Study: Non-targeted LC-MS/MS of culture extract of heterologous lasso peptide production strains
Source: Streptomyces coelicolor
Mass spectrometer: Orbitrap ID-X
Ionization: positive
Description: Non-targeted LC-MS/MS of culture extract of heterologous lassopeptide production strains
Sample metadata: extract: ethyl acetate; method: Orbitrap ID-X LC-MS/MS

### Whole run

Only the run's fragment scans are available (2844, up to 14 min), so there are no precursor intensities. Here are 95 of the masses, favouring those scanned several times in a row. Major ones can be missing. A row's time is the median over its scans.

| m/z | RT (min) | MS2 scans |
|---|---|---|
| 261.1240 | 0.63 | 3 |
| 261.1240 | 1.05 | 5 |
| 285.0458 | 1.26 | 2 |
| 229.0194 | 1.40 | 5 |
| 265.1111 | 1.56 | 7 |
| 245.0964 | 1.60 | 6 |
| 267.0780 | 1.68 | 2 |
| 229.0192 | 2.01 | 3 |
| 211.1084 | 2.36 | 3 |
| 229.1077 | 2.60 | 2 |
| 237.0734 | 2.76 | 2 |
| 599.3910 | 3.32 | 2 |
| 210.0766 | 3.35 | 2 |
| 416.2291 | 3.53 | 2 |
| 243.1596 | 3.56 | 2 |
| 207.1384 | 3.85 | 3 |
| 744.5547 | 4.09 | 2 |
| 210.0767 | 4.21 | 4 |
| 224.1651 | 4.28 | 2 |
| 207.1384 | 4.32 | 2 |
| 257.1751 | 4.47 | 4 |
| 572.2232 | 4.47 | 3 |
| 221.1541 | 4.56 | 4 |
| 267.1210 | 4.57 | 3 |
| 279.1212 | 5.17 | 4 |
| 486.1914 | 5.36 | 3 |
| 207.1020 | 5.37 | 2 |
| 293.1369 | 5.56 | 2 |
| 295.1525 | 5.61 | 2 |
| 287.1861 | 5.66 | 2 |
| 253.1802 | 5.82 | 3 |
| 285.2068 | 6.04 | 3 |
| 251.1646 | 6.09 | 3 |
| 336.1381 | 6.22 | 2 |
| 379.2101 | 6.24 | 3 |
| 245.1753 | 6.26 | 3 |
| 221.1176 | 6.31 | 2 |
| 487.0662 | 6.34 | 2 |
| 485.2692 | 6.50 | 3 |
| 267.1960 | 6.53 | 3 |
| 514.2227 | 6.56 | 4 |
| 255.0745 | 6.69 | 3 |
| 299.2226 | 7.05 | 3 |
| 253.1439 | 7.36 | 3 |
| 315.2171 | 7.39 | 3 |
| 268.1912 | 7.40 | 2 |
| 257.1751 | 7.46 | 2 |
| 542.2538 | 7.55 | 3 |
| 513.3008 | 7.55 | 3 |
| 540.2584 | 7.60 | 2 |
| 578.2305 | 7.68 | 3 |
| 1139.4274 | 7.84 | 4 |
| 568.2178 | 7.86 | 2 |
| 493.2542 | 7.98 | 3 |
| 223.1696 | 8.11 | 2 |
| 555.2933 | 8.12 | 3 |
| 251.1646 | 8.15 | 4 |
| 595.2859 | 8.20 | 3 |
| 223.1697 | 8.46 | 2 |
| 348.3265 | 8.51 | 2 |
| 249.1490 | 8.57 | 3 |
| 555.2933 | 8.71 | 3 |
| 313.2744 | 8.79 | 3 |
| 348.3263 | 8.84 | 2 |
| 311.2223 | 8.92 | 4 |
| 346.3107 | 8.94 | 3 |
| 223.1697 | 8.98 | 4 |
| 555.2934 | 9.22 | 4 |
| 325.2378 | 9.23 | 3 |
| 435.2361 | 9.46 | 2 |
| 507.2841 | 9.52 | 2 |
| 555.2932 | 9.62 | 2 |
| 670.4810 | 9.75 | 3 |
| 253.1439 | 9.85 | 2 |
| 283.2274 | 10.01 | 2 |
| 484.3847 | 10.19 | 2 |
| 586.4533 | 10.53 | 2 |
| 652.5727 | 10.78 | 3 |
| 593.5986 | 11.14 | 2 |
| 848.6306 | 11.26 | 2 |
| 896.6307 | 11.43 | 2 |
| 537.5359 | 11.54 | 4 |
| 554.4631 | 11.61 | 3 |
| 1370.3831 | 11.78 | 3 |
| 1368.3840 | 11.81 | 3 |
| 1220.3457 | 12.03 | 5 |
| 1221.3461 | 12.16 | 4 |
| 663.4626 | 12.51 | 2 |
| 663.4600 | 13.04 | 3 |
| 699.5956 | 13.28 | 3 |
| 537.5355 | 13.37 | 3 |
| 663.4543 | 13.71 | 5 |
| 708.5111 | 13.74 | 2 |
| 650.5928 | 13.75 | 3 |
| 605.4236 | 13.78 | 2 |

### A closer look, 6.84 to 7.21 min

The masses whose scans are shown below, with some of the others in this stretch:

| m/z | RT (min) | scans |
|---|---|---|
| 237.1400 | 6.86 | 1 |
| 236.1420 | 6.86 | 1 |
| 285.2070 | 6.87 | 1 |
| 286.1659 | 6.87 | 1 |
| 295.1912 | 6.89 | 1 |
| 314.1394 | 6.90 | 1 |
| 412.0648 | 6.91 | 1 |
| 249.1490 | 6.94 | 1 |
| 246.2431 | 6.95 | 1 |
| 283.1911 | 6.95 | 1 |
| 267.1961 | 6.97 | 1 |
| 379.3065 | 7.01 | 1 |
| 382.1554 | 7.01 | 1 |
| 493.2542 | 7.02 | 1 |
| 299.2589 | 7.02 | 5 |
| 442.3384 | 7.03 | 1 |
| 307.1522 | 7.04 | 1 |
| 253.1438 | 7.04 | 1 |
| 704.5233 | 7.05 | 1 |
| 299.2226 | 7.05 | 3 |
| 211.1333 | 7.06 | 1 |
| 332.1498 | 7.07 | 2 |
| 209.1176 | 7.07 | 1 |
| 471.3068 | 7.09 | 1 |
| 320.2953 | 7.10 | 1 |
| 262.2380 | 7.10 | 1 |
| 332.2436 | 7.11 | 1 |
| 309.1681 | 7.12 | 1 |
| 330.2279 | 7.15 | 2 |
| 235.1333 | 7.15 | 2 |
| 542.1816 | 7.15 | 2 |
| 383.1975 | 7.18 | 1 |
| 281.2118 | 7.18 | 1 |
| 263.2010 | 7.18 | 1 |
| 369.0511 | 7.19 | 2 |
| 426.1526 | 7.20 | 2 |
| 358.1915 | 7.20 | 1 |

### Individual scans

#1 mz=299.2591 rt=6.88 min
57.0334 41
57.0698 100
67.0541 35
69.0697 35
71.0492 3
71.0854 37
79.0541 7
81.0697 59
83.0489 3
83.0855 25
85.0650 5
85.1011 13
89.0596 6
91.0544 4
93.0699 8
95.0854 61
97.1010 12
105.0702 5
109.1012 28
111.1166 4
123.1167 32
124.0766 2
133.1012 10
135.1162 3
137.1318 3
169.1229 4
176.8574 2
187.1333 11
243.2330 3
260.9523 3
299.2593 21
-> Assigned ions: 95.0854 C7H11+, 81.0697 C6H9+, 57.0698 C4H9+. Composition C18H35O3+; not identified further. (p = 1.00) Class: Glycerolipids.

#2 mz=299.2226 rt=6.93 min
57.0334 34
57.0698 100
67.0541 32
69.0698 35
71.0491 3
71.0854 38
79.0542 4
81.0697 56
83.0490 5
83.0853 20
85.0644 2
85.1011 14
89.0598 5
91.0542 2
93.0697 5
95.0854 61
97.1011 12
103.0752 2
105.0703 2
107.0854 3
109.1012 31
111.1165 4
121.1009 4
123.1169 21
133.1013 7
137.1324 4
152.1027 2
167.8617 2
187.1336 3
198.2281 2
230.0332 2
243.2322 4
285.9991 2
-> Assigned product ions: 95.0854 C7H11+, 81.0697 C6H9+, 57.0698 C4H9+. Composition C17H31O4+; not identified further. (p = 1.00).
Candidates for C17H30O4 [M+H]+, with the chance of each: CCCCCCCCCCCC(=O)C1C(=O)OCC1CO (in silico) 0.12; other 0.88

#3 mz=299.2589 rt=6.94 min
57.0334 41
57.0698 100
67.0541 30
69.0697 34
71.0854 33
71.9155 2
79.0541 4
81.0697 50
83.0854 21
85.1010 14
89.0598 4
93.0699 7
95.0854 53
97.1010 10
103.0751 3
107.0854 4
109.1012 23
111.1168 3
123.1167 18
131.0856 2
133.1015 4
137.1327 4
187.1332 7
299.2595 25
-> Fragments: 95.0854 C7H11+, 57.0698 C4H9+. Composition C18H35O3+; not identified further. (p = 1.00) Class: Glycerolipids.

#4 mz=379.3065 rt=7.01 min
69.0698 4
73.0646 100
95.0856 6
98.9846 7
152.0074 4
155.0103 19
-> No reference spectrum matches. Ranked ion formulas (unconfirmed): C20H43O6+, score 0.16. Small ions: 95.0856 C7H11+, 73.0646 C4H9O+.

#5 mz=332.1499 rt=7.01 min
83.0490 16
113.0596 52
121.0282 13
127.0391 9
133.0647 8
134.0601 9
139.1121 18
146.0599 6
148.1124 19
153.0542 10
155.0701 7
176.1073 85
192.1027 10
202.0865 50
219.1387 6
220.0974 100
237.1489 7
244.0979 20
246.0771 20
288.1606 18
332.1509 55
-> Fragments: 220.0974 C12H14NO3+, 176.1073 C11H14NO+. Ion C18H22NO5+, likely [M+H]+ of C18H21NO5; structure open. (p = 0.86)

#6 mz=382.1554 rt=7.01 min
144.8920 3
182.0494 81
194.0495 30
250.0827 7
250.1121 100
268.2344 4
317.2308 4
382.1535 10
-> Assigned product ions: 250.1121 C11H16N5S+, 250.0827 C11H12N3O4+, 194.0495 C7H8N5S+, 182.0494 C6H8N5S+. [M+H]+ of C16H23N5O4S, probably CSc1nc(NCC=C(C)C)c2ncn(C3OC(CO)C(O)C3O)c2n1. (p = 0.77). Class: Purine nucleosides.
Candidates for C16H23N5O4S [M+H]+, with the chance of each: CSc1nc(NCC=C(C)C)c2ncn(C3OC(CO)C(O)C3O)c2n1 0.77; other 0.23

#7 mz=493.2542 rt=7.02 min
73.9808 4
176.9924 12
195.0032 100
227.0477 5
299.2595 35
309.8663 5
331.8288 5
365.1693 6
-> Assigned product ions: 195.0032 C3H9NaO6P+, 176.9924 C3H7NaO5P+. [M+Na]+ of LPG 15:0, C21H43O9P. (p = 0.91)

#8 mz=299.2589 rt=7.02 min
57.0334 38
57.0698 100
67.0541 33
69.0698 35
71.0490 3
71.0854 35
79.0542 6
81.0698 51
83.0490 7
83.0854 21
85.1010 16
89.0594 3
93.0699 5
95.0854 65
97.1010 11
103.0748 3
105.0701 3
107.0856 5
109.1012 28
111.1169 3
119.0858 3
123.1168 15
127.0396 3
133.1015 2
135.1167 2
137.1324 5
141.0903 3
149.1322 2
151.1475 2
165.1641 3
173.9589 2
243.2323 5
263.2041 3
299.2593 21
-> Fragments: 95.0854 C7H11+, 81.0698 C6H9+, 71.0854 C5H11+, 69.0698 C5H9+, 57.0698 C4H9+, 57.0334 C3H5O+. Composition C18H35O3+; not identified further. (p = 1.00) Class: Glycerolipids.

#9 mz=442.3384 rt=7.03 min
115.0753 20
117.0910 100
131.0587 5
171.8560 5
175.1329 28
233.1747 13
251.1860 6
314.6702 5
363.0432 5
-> Fragment formulas: 251.1860 C12H27O5+, 233.1747 C12H25O4+, 175.1329 C9H19O3+, 117.0910 C6H13O2+, 115.0753 C6H11O2+. [M+NH4]+ of C21H44O8, probably PPG (7), CC(O)COC(C)COC(C)COC(C)COC(C)COC(C)COC(C)CO. (p = 0.74). Class: Organooxygen compounds.
Candidates for C21H44O8 [M+NH4]+, with the chance of each: PPG (7), CC(O)COC(C)COC(C)COC(C)COC(C)COC(C)COC(C)CO 0.74; CC(O)COCC(C)OCC(C)OCC(C)OCC(C)OCC(C)OCC(C)O 0.04; other 0.22

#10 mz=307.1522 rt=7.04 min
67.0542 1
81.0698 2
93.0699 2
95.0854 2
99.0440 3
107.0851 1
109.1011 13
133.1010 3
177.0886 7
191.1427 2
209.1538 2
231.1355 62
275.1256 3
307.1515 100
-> Fragments: 231.1355 C13H20NaO2+, 177.0886 C9H14NaO2+, 109.1011 C8H13+. Ion C15H24NaO5+, likely [M+Na]+ of C15H24O5; structure open. (p = 0.99)

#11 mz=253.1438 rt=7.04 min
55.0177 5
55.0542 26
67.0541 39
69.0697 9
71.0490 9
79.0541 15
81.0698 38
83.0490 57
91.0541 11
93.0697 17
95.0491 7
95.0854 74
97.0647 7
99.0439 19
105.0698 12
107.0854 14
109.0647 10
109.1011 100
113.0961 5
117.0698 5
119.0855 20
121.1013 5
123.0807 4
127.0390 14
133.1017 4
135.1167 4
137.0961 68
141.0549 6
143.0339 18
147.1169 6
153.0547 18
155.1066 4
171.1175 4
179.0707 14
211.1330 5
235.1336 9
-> Fragments: 109.1011 C8H13+, 95.0854 C7H11+. Ion C14H21O4+, likely [M+H]+ of C14H20O4; structure open. (p = 0.84)

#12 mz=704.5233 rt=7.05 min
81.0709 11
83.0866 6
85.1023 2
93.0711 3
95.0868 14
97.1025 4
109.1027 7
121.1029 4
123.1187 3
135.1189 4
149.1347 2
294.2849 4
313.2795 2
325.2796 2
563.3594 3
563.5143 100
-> Composition C38H75NO8P+; not identified further. (p = 0.91) Class: Glycerophospholipids.

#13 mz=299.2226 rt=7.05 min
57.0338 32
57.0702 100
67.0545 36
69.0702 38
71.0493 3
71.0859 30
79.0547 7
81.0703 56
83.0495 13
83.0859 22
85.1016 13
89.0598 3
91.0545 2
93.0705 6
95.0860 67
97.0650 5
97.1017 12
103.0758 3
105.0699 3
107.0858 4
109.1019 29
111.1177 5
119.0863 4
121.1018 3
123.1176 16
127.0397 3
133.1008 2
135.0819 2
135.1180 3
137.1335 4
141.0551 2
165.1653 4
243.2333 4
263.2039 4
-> Assigned product ions: 95.0860 C7H11+, 57.0702 C4H9+. Composition C17H31O4+; not identified further. (p = 1.00).
Candidates for C17H30O4 [M+H]+, with the chance of each: CCCCCCCCCCCC(=O)C1C(=O)OCC1CO (in silico) 0.12; other 0.88

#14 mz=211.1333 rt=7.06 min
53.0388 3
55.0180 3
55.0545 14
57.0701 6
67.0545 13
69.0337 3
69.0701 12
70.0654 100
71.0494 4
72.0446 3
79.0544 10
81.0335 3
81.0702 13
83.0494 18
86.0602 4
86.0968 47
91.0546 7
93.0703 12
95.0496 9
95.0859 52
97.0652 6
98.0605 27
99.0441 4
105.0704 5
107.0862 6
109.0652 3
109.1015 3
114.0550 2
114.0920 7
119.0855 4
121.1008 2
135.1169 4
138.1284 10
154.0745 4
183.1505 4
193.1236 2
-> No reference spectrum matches. Formula: undetermined. Small ions: 95.0859 C7H11+, 86.0968 C5H12N+, 83.0494 C5H7O+, 67.0545 C5H7+, 55.0545 C4H7+. Often a marker: 86.0968 (leucine or isoleucine immonium); isomers are possible.

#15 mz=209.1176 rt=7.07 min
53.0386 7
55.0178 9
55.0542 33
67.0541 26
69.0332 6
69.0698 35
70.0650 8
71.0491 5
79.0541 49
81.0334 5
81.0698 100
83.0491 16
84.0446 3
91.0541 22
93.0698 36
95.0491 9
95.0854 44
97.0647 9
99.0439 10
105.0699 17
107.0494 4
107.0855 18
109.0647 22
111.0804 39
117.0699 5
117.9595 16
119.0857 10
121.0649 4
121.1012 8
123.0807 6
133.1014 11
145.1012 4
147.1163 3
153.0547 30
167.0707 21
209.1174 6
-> Assigned ions: 81.0698 C6H9+, 79.0541 C6H7+. Composition C12H17O3+; not identified further. (p = 0.99)

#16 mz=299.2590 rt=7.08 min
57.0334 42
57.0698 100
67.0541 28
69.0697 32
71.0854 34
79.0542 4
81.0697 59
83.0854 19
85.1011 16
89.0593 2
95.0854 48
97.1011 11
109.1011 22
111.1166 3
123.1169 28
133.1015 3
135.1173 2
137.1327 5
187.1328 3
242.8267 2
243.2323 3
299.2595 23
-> Composition C18H35O3+; not identified further. (p = 1.00) Class: Glycerolipids.

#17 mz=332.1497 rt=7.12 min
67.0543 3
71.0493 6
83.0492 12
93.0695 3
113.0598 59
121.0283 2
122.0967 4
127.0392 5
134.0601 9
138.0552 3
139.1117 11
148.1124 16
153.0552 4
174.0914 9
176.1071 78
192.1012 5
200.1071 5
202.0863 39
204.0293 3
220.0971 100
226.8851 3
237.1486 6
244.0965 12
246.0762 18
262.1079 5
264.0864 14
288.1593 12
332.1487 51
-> Fragments: 220.0971 C12H14NO3+, 176.1071 C11H14NO+. Composition C18H22NO5+; not identified further. (p = 0.99)

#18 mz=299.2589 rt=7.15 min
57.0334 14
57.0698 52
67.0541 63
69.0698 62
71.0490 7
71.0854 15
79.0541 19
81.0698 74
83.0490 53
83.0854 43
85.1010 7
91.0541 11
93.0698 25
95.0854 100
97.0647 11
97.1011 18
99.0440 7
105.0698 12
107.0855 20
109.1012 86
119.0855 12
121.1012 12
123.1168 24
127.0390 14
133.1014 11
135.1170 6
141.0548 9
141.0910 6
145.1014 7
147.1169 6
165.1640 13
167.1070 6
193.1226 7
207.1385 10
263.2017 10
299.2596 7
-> Fragment formulas: 109.1012 C8H13+, 95.0854 C7H11+, 81.0698 C6H9+, 67.0541 C5H7+. Level 3: related to FA 18:2, with +H2O (+18.0106 Da). That gives C18H35O3+. Suggests water added: a hydrated form, or a less dehydrated ion of the same compound. Treat the relationship as a lead only.

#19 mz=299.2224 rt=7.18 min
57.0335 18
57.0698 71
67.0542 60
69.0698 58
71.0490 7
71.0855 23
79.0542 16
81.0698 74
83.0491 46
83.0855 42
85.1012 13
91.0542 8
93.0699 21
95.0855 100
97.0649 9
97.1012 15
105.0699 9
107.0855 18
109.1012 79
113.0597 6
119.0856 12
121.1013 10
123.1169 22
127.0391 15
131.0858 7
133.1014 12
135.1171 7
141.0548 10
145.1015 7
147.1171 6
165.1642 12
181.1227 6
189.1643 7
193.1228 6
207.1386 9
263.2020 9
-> Assigned ions: 109.1012 C8H13+, 95.0855 C7H11+. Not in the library, but it fragments like FA 18:2;O offset by +1.9793 = +O -CH2. So [M+H]+ of C17H30O4. Treat the relationship as a lead only.

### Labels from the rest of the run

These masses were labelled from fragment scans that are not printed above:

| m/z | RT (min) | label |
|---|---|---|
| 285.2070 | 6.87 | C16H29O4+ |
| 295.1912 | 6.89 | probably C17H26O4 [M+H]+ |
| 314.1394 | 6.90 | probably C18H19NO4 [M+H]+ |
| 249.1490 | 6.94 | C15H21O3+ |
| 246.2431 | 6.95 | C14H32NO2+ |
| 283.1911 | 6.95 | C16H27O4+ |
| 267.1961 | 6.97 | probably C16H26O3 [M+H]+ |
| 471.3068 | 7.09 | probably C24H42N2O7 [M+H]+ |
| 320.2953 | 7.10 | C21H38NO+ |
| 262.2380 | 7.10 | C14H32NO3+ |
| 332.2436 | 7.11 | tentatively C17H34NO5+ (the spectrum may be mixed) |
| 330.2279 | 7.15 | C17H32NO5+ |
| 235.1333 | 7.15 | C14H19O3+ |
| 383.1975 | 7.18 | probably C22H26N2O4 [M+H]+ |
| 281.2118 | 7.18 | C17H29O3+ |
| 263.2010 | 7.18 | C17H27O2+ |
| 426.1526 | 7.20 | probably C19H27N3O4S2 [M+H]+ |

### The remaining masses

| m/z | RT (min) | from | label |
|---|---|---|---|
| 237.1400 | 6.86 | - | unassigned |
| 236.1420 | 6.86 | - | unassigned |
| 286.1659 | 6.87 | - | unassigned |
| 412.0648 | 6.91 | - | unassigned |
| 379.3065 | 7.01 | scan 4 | unassigned |
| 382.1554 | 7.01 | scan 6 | likely CSc1nc(NCC=C(C)C)c2ncn(C3OC(CO)C(O)C3O)c2n1, C16H23N5O4S [M+H]+ |
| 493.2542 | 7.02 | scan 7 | LPG 15:0, C21H43O9P [M+Na]+ |
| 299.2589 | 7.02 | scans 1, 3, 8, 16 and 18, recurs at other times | C18H35O3+ (perhaps background, or a peak's tail) |
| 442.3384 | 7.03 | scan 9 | likely PPG (7), C21H44O8 [M+NH4]+, usually a lab contaminant |
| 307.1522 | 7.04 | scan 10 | probably C15H24O5 [M+Na]+ |
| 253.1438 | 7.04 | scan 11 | probably C14H20O4 [M+H]+ |
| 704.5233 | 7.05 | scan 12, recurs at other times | C38H75NO8P+ (perhaps background, or a peak's tail) |
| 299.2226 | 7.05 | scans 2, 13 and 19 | probably C17H30O4 [M+H]+ |
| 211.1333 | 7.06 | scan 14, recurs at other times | unassigned (perhaps background, or a peak's tail) |
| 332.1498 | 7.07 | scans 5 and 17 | probably C18H21NO5 [M+H]+ |
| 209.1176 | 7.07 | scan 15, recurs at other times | C12H17O3+ (perhaps background, or a peak's tail) |
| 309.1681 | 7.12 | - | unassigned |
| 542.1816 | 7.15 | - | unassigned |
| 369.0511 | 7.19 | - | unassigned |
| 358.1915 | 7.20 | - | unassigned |